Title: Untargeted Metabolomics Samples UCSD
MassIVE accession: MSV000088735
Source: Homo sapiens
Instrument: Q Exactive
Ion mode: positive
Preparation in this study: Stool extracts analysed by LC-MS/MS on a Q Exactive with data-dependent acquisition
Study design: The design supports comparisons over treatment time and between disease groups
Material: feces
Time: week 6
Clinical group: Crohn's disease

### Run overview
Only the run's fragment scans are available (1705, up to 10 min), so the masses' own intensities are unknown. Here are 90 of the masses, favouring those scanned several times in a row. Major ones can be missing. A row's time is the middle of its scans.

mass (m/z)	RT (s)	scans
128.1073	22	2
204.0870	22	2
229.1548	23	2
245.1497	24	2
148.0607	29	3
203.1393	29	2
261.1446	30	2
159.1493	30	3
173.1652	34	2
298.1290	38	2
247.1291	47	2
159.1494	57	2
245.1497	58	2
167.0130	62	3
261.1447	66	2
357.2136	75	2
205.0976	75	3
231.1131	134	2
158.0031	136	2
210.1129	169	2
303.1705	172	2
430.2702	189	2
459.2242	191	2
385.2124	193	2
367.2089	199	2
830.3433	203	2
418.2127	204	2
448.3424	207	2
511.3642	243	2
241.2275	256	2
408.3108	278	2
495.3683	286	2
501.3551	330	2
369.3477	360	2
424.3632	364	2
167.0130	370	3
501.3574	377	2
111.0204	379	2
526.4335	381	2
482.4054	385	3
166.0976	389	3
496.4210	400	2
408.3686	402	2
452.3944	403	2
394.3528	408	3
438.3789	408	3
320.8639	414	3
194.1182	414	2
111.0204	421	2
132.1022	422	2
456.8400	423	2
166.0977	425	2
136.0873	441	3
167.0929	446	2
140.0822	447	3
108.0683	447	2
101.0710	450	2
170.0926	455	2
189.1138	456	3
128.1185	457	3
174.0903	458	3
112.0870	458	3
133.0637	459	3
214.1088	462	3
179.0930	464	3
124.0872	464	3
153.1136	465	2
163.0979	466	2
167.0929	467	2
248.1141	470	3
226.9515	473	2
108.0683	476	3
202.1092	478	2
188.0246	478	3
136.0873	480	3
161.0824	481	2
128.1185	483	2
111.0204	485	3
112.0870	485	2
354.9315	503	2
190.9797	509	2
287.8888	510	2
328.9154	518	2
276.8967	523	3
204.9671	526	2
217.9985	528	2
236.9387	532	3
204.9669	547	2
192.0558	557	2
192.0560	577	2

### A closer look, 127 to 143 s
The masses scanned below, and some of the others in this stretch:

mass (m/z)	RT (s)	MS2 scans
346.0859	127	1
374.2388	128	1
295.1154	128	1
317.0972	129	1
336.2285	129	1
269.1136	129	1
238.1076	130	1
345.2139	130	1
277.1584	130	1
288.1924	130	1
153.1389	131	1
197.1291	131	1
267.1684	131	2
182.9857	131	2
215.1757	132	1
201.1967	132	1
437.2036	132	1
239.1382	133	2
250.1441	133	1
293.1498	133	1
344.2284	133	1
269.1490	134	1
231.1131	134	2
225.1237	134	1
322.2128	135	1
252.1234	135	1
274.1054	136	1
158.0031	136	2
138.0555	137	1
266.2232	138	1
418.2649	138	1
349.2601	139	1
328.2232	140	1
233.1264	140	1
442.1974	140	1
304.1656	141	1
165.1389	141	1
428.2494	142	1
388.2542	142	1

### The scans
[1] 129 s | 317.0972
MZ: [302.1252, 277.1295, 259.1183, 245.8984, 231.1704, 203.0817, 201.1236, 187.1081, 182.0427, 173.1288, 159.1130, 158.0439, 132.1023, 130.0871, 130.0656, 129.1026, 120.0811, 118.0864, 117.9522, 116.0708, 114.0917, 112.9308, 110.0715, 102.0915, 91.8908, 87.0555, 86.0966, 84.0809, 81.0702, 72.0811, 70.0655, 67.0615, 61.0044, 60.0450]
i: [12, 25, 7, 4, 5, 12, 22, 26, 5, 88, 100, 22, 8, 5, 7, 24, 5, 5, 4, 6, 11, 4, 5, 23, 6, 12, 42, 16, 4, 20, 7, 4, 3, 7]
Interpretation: Best ion formula, uncertain: C11H14N6NaO4+.

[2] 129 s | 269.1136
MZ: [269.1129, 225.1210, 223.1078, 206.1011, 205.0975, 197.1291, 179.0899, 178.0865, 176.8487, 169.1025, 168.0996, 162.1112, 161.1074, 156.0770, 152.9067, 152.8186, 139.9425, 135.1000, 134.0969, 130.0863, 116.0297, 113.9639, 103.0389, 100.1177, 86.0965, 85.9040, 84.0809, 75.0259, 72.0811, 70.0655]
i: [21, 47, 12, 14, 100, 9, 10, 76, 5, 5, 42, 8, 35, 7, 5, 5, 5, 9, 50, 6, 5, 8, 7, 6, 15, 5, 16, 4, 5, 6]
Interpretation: Ion C12H17N2O5+, likely [M+H]+ of C12H16N2O5; structure open. Estimated probability 0.91. Likely class: Carboxylic acids and derivatives. This scan alone may not settle the call.
Peak assignments:
70.0655 C4H8N+ loss of C8H9NO5
72.0811 C4H10N+ loss of C8H7NO5
84.0809 C5H10N+ loss of C7H7NO5
86.0965 C5H12N+ loss of C7H5NO5
103.0389 C4H7O3+ loss of C8H10N2O2
130.0863 C6H12NO2+ loss of C6H5NO3
134.0969 C9H12N+ loss of C3H5NO5
161.1074 C10H13N2+ loss of C2H4O5
178.0865 C10H12NO2+ loss of C2H5NO3
197.1291 C10H17N2O2+ loss of C2O3
205.0975 C11H13N2O2+ loss of CH2O2 + H2O
223.1078 C11H15N2O3+ loss of CH2O2
269.1129 C12H17N2O5+ precursor
Possible structures for C12H16N2O5 [M+H]+ (probability):
17% NC(CCCCn1c(C=O)ccc1C(=O)O)C(=O)O (in silico)
83% other

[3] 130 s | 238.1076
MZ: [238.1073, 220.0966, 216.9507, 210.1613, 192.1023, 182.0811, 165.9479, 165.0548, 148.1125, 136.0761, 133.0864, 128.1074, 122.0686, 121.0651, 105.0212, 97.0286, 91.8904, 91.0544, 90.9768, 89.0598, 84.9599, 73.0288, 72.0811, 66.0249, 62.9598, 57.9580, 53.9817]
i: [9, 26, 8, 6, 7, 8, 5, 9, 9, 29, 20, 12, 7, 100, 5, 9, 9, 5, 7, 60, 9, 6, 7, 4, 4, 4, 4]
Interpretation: Likely 3-(4-hydroxyphenyl)-2-(propanoylamino)propanoic acid, CCC(=O)NC(Cc1ccc(O)cc1)C(=O)O (C12H15NO4, [M+H]+). Estimated probability 0.79. Likely class: Carboxylic acids and derivatives.
Peak assignments:
72.0811 C4H10N+ loss of C8H6O4
73.0288 C3H5O2+ loss of C9H11NO2
89.0598 C4H9O2+ loss of C8H7NO2
91.0544 C7H7+ benzyl/tropylium
97.0286 C5H5O2+ loss of C7H11NO2
121.0651 C8H9O+ loss of C4H7NO3
133.0864 C6H13O3+ loss of C6H3NO
136.0761 C8H10NO+ tyrosine immonium
148.1125 C10H14N+ loss of C2H2O4
165.0548 C9H9O3+ (*C(Cc1ccc(O)cc1)C(=O)O)
182.0811 C9H12NO3+ (*NC(Cc1ccc(O)cc1)C(=O)O)
192.1023 C11H14NO2+ loss of CH2O2
220.0966 C12H14NO3+ loss of H2O
238.1073 C12H16NO4+ precursor
Possible structures for C12H15NO4 [M+H]+ (probability):
79% 3-(4-hydroxyphenyl)-2-(propanoylamino)propanoic acid, CCC(=O)NC(Cc1ccc(O)cc1)C(=O)O
7% [2-(4-hydroxyphenyl)-1-(propanoylamino)ethyl] formate, CCC(=O)NC(Cc1ccc(O)cc1)OC=O
14% other

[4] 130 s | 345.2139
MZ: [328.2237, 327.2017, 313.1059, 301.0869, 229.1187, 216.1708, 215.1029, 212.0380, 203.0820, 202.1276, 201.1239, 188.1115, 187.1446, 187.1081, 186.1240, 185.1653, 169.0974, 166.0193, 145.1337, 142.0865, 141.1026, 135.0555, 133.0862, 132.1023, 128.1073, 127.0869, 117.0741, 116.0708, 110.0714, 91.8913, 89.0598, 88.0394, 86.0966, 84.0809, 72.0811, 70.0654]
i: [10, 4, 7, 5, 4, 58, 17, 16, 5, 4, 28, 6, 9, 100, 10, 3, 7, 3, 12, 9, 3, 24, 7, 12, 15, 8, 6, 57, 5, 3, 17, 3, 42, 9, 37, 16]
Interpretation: Best ion formula, uncertain: C15H29N4O5+. Estimated probability 0.55.
Peak assignments:
70.0654 C4H8N+
72.0811 C4H10N+
84.0809 C5H10N+
86.0966 C5H12N+
89.0598 C4H9O2+
110.0714 C5H8N3+
116.0708 C5H10NO2+
127.0869 C6H11N2O+
128.1073 C7H14NO+
132.1023 C6H14NO2+
133.0862 C6H13O3+
135.0555 C7H7N2O+
142.0865 C7H12NO2+
145.1337 C7H17N2O+
169.0974 C8H13N2O2+ loss of C7H16N2O3
186.1240 C8H16N3O2+ loss of C7H13NO3
187.1081 C8H15N2O3+ loss of C7H14N2O2
187.1446 C9H19N2O2+ loss of C6H10N2O3
201.1239 C9H17N2O3+ loss of C6H12N2O2
215.1029 C9H15N2O4+ loss of C6H14N2O
216.1708 C10H22N3O2+ loss of C5H7NO3

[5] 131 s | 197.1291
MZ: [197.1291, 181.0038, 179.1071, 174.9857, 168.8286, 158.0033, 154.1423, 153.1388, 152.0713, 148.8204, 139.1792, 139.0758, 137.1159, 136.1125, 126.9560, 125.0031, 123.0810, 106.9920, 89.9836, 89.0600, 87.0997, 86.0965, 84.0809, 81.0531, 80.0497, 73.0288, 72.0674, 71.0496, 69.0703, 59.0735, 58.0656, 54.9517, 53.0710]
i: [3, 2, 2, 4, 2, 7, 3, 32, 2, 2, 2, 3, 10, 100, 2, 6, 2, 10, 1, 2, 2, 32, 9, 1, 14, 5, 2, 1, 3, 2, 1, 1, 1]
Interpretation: Best ion formula, uncertain: C10H17N2O2+. Estimated probability 0.71.
Peak assignments:
73.0288 C3H5O2+ loss of C7H12N2
80.0497 C5H6N+ loss of C5H11NO2
84.0809 C5H10N+ loss of C5H7NO2
86.0965 C5H12N+ loss of C5H5NO2
136.1125 C9H14N+ loss of CH3NO2
153.1388 C9H17N2+ loss of CO2
197.1291 C10H17N2O2+ precursor

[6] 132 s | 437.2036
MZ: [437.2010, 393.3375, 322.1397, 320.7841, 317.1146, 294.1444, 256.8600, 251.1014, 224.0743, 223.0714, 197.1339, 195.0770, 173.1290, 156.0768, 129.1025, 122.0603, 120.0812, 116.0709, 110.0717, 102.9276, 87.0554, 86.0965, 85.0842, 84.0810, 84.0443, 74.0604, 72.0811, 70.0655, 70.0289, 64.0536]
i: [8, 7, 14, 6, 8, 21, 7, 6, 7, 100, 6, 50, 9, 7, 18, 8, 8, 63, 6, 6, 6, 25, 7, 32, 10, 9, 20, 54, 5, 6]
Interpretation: Ion C20H29N4O7+, likely [M+H]+ of C20H28N4O7; structure open. This spectrum alone may not be enough to confirm it. Estimated probability 0.70.
Peak assignments:
70.0289 C3H4NO+
70.0655 C4H8N+
72.0811 C4H10N+
74.0604 C3H8NO+
84.0443 C4H6NO+
84.0810 C5H10N+
86.0965 C5H12N+
87.0554 C3H7N2O+
110.0717 C5H8N3+
116.0709 C5H10NO2+
120.0812 C8H10N+
122.0603 C7H8NO+
129.1025 C6H13N2O+
156.0768 C6H10N3O2+
173.1290 C8H17N2O2+
195.0770 C9H11N2O3+
223.0714 C10H11N2O4+
294.1444 C14H20N3O4+ loss of C6H9NO3
317.1146 C16H17N2O5+ loss of C4H12N2O2
322.1397 C15H20N3O5+ loss of C5H9NO2
437.2010 C20H29N4O7+ precursor
Possible structures for C20H28N4O7 [M+H]+ (probability):
7% CC(NC(=O)C(N)Cc1ccc(O)cc1)C(=O)N1CCCC1C(=O)NC(CO)C(=O)O (in silico)
5% CC(N)C(=O)NC(Cc1ccc(O)cc1)C(=O)N1CCCC1C(=O)NC(CO)C(=O)O (in silico)
88% other

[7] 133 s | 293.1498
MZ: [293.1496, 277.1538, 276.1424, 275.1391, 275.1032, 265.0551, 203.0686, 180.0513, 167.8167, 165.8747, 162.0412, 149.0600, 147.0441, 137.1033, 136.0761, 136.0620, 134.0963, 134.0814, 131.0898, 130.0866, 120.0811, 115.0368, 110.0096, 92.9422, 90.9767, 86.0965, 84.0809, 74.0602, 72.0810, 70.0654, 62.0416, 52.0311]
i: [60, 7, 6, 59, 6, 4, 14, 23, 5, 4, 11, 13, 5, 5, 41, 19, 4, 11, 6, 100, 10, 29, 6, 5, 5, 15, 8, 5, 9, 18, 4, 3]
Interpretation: Ion C15H21N2O4+, likely [M+H]+ of C15H20N2O4; structure open. Estimated probability 0.85. Likely class: Carboxylic acids and derivatives.
Peak assignments:
70.0654 C4H8N+
72.0810 C4H10N+
74.0602 C3H8NO+
84.0809 C5H10N+
86.0965 C5H12N+
120.0811 C8H10N+ loss of C7H11NO4
130.0866 C6H12NO2+ loss of C9H9NO2
134.0814 C5H12NO3+ loss of C10H9NO
136.0761 C8H10NO+ loss of C7H11NO3
147.0441 C9H7O2+ loss of C6H14N2O2
149.0600 C9H9O2+ loss of C6H12N2O2
275.1391 C15H19N2O3+ loss of H2O
293.1496 C15H21N2O4+ precursor
Possible structures for C15H20N2O4 [M+H]+ (probability):
13% NC(Cc1ccc(O)cc1)C(=O)N1CCCCC1C(=O)O
4% COC(=O)C1CCCN1C(=O)C(N)Cc1ccc(O)cc1 (in silico)
83% other

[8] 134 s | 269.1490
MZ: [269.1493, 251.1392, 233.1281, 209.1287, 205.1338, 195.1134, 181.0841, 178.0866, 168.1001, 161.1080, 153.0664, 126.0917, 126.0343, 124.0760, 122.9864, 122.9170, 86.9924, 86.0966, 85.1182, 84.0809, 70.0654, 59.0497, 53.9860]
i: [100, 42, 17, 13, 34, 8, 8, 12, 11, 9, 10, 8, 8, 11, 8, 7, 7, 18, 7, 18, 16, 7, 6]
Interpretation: Precursor loses H2O to 251.1392, 2 H2O to 233.1281, C2H4O2 to 209.1287, CH2O2 + H2O to 205.1338. Formula candidates: C13H21N2O4+ 0.82. The first would be C13H20N2O4 as [M+H]+. Under C13H21N2O4+: peaks explained: 251.1392 C13H19N2O3+, 233.1281 C13H17N2O2+, 209.1287 C11H17N2O2+, 205.1338 C12H17N2O+, 195.1134 C10H15N2O2+, 178.0866 C10H12NO2+, 161.1080 C10H13N2+, 153.0664 C7H9N2O2+, 126.0917 C7H12NO+, 124.0760 C7H10NO+, 86.0966 C5H12N+, 84.0809 C5H10N+, 70.0654 C4H8N+, 59.0497 C3H7O+. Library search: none.

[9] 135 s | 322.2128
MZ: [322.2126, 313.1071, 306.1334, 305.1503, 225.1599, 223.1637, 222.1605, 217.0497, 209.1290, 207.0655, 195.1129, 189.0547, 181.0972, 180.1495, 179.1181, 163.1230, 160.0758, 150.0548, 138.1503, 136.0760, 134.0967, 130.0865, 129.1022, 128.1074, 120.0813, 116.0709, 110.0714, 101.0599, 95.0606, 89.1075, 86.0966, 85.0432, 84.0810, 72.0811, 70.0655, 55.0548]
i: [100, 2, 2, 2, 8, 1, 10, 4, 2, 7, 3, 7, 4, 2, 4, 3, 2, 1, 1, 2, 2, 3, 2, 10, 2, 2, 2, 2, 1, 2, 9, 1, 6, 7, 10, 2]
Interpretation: Best ion formula, uncertain: C17H28N3O3+. Estimated probability 0.63.
Peak assignments:
55.0548 C4H7+
70.0655 C4H8N+
72.0811 C4H10N+
84.0810 C5H10N+
86.0966 C5H12N+
89.1075 C4H13N2+
95.0606 C5H7N2+
101.0599 C5H9O2+
110.0714 C5H8N3+
116.0709 C5H10NO2+
120.0813 C8H10N+
128.1074 C7H14NO+ loss of C10H14N2O2
129.1022 C6H13N2O+ loss of C11H15NO2
130.0865 C6H12NO2+ loss of C11H16N2O
134.0967 C9H12N+ loss of C8H16N2O3
136.0760 C8H10NO+ loss of C9H18N2O2
150.0548 C8H8NO2+ loss of C9H20N2O
160.0758 C10H10NO+ loss of C7H18N2O2
163.1230 C10H15N2+ loss of C7H13NO3
179.1181 C10H15N2O+ loss of C7H13NO2
180.1495 C10H18N3+ loss of C7H10O3
181.0972 C9H13N2O2+ loss of C8H15NO
195.1129 C10H15N2O2+ loss of C7H13NO
209.1290 C11H17N2O2+ loss of C6H11NO
222.1605 C12H20N3O+ loss of C5H8O2
225.1599 C12H21N2O2+ loss of C5H7NO
322.2126 C17H28N3O3+ precursor

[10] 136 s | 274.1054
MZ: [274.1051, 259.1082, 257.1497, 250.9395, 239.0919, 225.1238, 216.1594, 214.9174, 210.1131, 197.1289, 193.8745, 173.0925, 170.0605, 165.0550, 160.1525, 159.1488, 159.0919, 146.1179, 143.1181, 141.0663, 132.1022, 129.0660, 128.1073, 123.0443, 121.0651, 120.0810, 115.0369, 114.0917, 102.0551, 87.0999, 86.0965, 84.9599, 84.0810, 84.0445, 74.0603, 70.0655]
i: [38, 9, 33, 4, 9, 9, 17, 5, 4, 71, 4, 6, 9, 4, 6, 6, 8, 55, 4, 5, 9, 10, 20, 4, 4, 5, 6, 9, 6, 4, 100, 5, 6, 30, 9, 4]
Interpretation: Ion formula C13H17NNaO4+; adduct and structure open. This ion alone may not settle the call.

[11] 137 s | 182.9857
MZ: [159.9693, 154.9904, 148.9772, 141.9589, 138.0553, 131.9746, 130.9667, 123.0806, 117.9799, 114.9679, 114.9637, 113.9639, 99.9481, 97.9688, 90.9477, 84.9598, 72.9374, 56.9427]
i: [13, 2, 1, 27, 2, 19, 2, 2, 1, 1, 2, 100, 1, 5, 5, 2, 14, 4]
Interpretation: Likely inorganic or metal-containing ion. Estimated probability 0.80.

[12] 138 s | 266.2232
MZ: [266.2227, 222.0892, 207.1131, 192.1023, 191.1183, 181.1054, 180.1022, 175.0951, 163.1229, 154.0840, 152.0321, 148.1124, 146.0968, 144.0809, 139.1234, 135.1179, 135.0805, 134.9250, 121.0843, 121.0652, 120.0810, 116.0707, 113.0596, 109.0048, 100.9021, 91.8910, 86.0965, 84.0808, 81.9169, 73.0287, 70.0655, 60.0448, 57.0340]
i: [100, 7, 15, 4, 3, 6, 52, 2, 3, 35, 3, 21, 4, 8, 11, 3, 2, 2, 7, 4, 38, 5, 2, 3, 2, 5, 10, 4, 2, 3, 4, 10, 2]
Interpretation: Low-mass fragments fit 163.1229 C10H15N2+, 148.1124 C10H14N+, 139.1234 C8H15N2+, 121.0652 C8H9O+, 120.0810 C8H10N+, 86.0965 C5H12N+, 84.0808 C5H10N+, 70.0655 C4H8N+, 60.0448 C2H6NO+. Formula: undetermined. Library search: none.

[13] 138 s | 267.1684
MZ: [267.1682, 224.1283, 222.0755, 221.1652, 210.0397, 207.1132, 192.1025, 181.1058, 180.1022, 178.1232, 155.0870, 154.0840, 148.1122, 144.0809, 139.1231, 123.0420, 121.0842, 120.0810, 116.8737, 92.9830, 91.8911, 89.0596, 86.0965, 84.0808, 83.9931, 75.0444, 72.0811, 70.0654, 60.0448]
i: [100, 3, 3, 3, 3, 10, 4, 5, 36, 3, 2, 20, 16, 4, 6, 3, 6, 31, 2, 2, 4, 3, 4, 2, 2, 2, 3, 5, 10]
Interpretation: Ion C12H24N2NaO3+, likely [M+Na]+ of C12H24N2O3; structure open. Estimated probability 0.74.
Peak assignments:
60.0448 C2H6NO+
70.0654 C4H8N+ loss of C8H16NNaO3
72.0811 C4H10N+ loss of C8H14NNaO3
75.0444 C3H7O2+ loss of C9H17N2NaO
84.0808 C5H10N+ loss of C7H14NNaO3
86.0965 C5H12N+ loss of C7H12NNaO3
120.0810 C8H10N+
123.0420 C5H8NaO2+ loss of C7H16N2O
139.1231 C8H15N2+ loss of C4H9NaO3
144.0809 C10H10N+
148.1122 C10H14N+
154.0840 C6H13NNaO2+ loss of C6H11NO
178.1232 C11H16NO+
180.1022 C10H14NO2+
267.1682 C12H24N2NaO3+ precursor
Possible structures for C12H24N2O3 [M+Na]+ (probability):
14% Leucylleucine, CC(C)CC(N)C(=O)NC(CC(C)C)C(=O)O
10% H-Ile-Leu-OH, CCC(C)C(N)C(=O)NC(CC(C)C)C(=O)O
6% Isoleucylisoleucine, CCC(C)C(N)C(=O)NC(C(=O)O)C(C)CC
3% H-Leu-Ile-OH, CCC(C)C(NC(=O)C(N)CC(C)C)C(=O)O
67% other

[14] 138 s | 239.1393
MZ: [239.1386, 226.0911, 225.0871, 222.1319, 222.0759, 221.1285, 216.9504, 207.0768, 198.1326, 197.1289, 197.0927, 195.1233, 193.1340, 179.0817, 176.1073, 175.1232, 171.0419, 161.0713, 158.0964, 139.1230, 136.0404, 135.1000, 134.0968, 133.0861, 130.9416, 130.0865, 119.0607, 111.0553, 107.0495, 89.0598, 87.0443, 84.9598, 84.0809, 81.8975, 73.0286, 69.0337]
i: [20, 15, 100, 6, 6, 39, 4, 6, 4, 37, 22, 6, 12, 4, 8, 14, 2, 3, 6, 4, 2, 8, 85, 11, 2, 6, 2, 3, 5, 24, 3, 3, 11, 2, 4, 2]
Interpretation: Ion formula C12H19N2O3+; adduct and structure open. Estimated probability 1.00. Likely class: Carboxylic acids and derivatives.
Peak assignments:
73.0286 C3H5O2+ loss of C9H14N2O
84.0809 C5H10N+ loss of C7H9NO3
107.0495 C7H7O+ loss of C5H12N2O2
130.0865 C6H12NO2+ loss of C6H7NO
134.0968 C9H12N+ loss of C3H7NO3
139.1230 C8H15N2+ loss of C4H4O3
158.0964 C11H12N+
175.1232 C11H15N2+ loss of CH2O2 + H2O
176.1073 C11H14NO+ loss of CH5NO2
179.0817 C9H11N2O2+ loss of C3H8O
193.1340 C11H17N2O+ loss of CH2O2
197.0927 C9H13N2O3+ loss of C3H6
197.1289 C10H17N2O2+ loss of C2H2O
221.1285 C12H17N2O2+ loss of H2O
239.1386 C12H19N2O3+ precursor

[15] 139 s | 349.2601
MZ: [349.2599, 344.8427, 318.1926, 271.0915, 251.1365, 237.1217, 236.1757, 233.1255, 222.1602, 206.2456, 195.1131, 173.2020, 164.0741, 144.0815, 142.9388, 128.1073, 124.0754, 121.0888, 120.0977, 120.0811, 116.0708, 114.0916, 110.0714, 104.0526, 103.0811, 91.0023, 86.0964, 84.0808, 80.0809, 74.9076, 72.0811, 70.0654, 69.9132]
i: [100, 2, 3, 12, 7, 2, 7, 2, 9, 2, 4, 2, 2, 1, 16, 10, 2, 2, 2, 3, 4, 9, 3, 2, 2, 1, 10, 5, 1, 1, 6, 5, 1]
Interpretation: Low-mass fragments fit 173.2020 C10H25N2+, 144.0815 C10H10N+, 128.1073 C7H14NO+, 124.0754 C7H10NO+, 120.0811 C8H10N+, 116.0708 C5H10NO2+, 114.0916 C6H12NO+, 110.0714 C5H8N3+, 86.0964 C5H12N+, 84.0808 C5H10N+, 72.0811 C4H10N+, 70.0654 C4H8N+. Formula: undetermined. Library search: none.

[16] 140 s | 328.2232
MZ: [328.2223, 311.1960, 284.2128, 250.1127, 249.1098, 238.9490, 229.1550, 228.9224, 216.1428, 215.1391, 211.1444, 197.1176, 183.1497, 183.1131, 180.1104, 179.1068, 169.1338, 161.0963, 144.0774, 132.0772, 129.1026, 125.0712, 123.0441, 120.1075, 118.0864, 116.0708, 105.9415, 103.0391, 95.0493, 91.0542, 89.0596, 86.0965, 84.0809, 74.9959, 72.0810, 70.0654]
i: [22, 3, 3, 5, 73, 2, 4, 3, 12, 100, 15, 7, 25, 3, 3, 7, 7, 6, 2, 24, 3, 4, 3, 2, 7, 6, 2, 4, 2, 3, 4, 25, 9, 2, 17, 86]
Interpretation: Ion C16H30N3O4+, likely [M+H]+ of C16H29N3O4; structure open. Estimated probability 0.94.
Peak assignments:
70.0654 C4H8N+
72.0810 C4H10N+
84.0809 C5H10N+
86.0965 C5H12N+
116.0708 C5H10NO2+
118.0864 C5H12NO2+
132.0772 C4H10N3O2+ loss of C12H20O2
161.0963 C11H13O+
169.1338 C9H17N2O+ loss of C7H13NO3
179.1068 C11H15O2+ loss of C5H15N3O2
183.1497 C10H19N2O+ loss of C6H11NO3
197.1176 C11H17O3+ loss of C5H13N3O
211.1444 C11H19N2O2+ loss of C5H11NO2
215.1391 C10H19N2O3+ loss of C6H11NO
328.2223 C16H30N3O4+ precursor
Possible structures for C16H29N3O4 [M+H]+ (probability):
28% Ile-Pro-Val, CCC(C)C(N)C(=O)N1CCCC1C(=O)NC(C(=O)O)C(C)C
10% Leu-Pro-Val, CC(C)CC(N)C(=O)N1CCCC1C(=O)NC(C(=O)O)C(C)C
3% CCC(C)C(NC(=O)C1CCCN1C(=O)C(N)C(C)C)C(=O)O
59% other

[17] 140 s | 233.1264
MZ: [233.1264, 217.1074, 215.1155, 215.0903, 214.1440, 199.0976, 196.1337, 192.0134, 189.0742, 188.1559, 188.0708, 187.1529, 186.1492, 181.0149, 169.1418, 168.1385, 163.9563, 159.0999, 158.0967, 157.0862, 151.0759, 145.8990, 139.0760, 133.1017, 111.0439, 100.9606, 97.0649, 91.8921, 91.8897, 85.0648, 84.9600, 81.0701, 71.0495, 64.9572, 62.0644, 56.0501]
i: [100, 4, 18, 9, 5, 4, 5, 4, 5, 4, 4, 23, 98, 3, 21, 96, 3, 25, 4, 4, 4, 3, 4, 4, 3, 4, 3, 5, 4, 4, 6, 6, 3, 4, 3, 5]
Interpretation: Best ion formula, uncertain: C11H18N2NaO2+. This ion alone may not settle the call.

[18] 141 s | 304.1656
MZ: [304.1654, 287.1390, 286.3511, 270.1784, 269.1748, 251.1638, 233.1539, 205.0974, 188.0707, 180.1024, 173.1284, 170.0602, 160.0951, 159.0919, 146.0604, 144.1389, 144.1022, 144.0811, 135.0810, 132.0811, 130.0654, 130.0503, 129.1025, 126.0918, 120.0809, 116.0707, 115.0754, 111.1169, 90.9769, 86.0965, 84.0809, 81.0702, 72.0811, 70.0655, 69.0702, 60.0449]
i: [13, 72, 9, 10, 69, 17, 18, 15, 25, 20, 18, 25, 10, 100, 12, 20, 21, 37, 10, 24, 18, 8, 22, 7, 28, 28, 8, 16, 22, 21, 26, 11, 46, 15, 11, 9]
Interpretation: Tentatively tryptophylvaline, CC(C)C(NC(=O)C(N)Cc1c[nH]c2ccccc12)C(=O)O or a related isomer (C16H21N3O3, [M+H]+). Estimated probability 0.69. Likely class: Carboxylic acids and derivatives.
Peak assignments:
60.0449 C2H6NO+
69.0702 C5H9+
70.0655 C4H8N+
72.0811 C4H10N+
81.0702 C6H9+
84.0809 C5H10N+
86.0965 C5H12N+
111.1169 C8H15+ loss of C8H7N3O3
115.0754 C6H11O2+ loss of C10H11N3O
116.0707 C5H10NO2+ loss of C11H12N2O
120.0809 C8H10N+ loss of C8H12N2O3
126.0918 C7H12NO+ loss of C9H10N2O2
129.1025 C6H13N2O+ loss of C10H9NO2
130.0503 C5H8NO3+ loss of C11H14N2
130.0654 C9H8N+ loss of C7H14N2O3
132.0811 C9H10N+ loss of C7H12N2O3
135.0810 C9H11O+ loss of C7H11N3O2
144.0811 C10H10N+ loss of C6H12N2O3
144.1022 C7H14NO2+ loss of C9H8N2O
144.1389 C8H18NO+ loss of C8H4N2O2
146.0604 C9H8NO+ loss of C7H14N2O2
159.0919 C10H11N2+ loss of C6H11NO3
170.0602 C11H8NO+ loss of C5H14N2O2
173.1284 C8H17N2O2+ loss of C8H5NO
180.1024 C10H14NO2+ loss of C6H8N2O
188.0707 C11H10NO2+ loss of C5H12N2O
205.0974 C11H13N2O2+ loss of C5H9NO
233.1539 C15H21O2+ loss of CHN3O
251.1638 C13H21N3O2+•
287.1390 C16H19N2O3+ loss of NH3
304.1654 C16H22N3O3+ precursor

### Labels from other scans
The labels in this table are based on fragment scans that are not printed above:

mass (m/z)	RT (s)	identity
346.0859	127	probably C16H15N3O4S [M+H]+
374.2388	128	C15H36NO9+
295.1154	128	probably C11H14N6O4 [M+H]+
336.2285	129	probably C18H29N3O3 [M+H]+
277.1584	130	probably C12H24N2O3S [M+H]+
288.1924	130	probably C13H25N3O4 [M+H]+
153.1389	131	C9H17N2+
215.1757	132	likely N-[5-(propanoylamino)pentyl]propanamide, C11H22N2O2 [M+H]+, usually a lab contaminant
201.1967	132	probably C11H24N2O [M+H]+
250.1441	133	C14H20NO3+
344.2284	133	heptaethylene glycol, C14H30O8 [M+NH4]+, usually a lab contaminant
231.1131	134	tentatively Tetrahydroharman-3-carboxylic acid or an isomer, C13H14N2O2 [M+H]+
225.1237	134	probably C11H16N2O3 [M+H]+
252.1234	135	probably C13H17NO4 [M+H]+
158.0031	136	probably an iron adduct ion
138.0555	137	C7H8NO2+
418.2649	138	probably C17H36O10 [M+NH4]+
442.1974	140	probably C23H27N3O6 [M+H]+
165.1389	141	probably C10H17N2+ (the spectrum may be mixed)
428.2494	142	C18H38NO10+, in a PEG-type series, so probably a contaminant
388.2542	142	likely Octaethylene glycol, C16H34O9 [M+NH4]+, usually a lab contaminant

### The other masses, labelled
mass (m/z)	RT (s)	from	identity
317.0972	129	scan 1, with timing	probably [M+Na]+ of the molecule that gives 295.1154 (C11H14N6O4)
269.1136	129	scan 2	probably C12H16N2O5 [M+H]+
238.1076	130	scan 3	likely 3-(4-hydroxyphenyl)-2-(propanoylamino)propanoic acid, C12H15NO4 [M+H]+
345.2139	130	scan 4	tentatively C15H29N4O5+
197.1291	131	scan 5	tentatively C10H17N2O2+
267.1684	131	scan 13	probably C12H24N2O3 [M+Na]+
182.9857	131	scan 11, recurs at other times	probably an inorganic or metal-containing ion (perhaps background, or a peak's tail)
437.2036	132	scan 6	probably C20H28N4O7 [M+H]+
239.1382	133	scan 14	C12H19N2O3+
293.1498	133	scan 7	probably C15H20N2O4 [M+H]+
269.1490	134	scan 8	not assigned
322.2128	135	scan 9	tentatively C17H28N3O3+
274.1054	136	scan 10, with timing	probably [M+Na]+ of the molecule that gives 252.1234 (C13H17NO4)
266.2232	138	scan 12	not assigned
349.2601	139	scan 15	not assigned
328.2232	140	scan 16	probably C16H29N3O4 [M+H]+
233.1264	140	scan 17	tentatively C11H18N2NaO2+
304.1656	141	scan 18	tentatively tryptophylvaline or an isomer, C16H21N3O3 [M+H]+

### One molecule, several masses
- At 128 s, 2 masses probably come from one molecule, C11H14N6O4: 295.1154 [M+H]+ and 317.0972 [M+Na]+.
- At 135 s, 2 masses probably come from one molecule, C13H17NO4: 252.1234 [M+H]+ and 274.1054 [M+Na]+.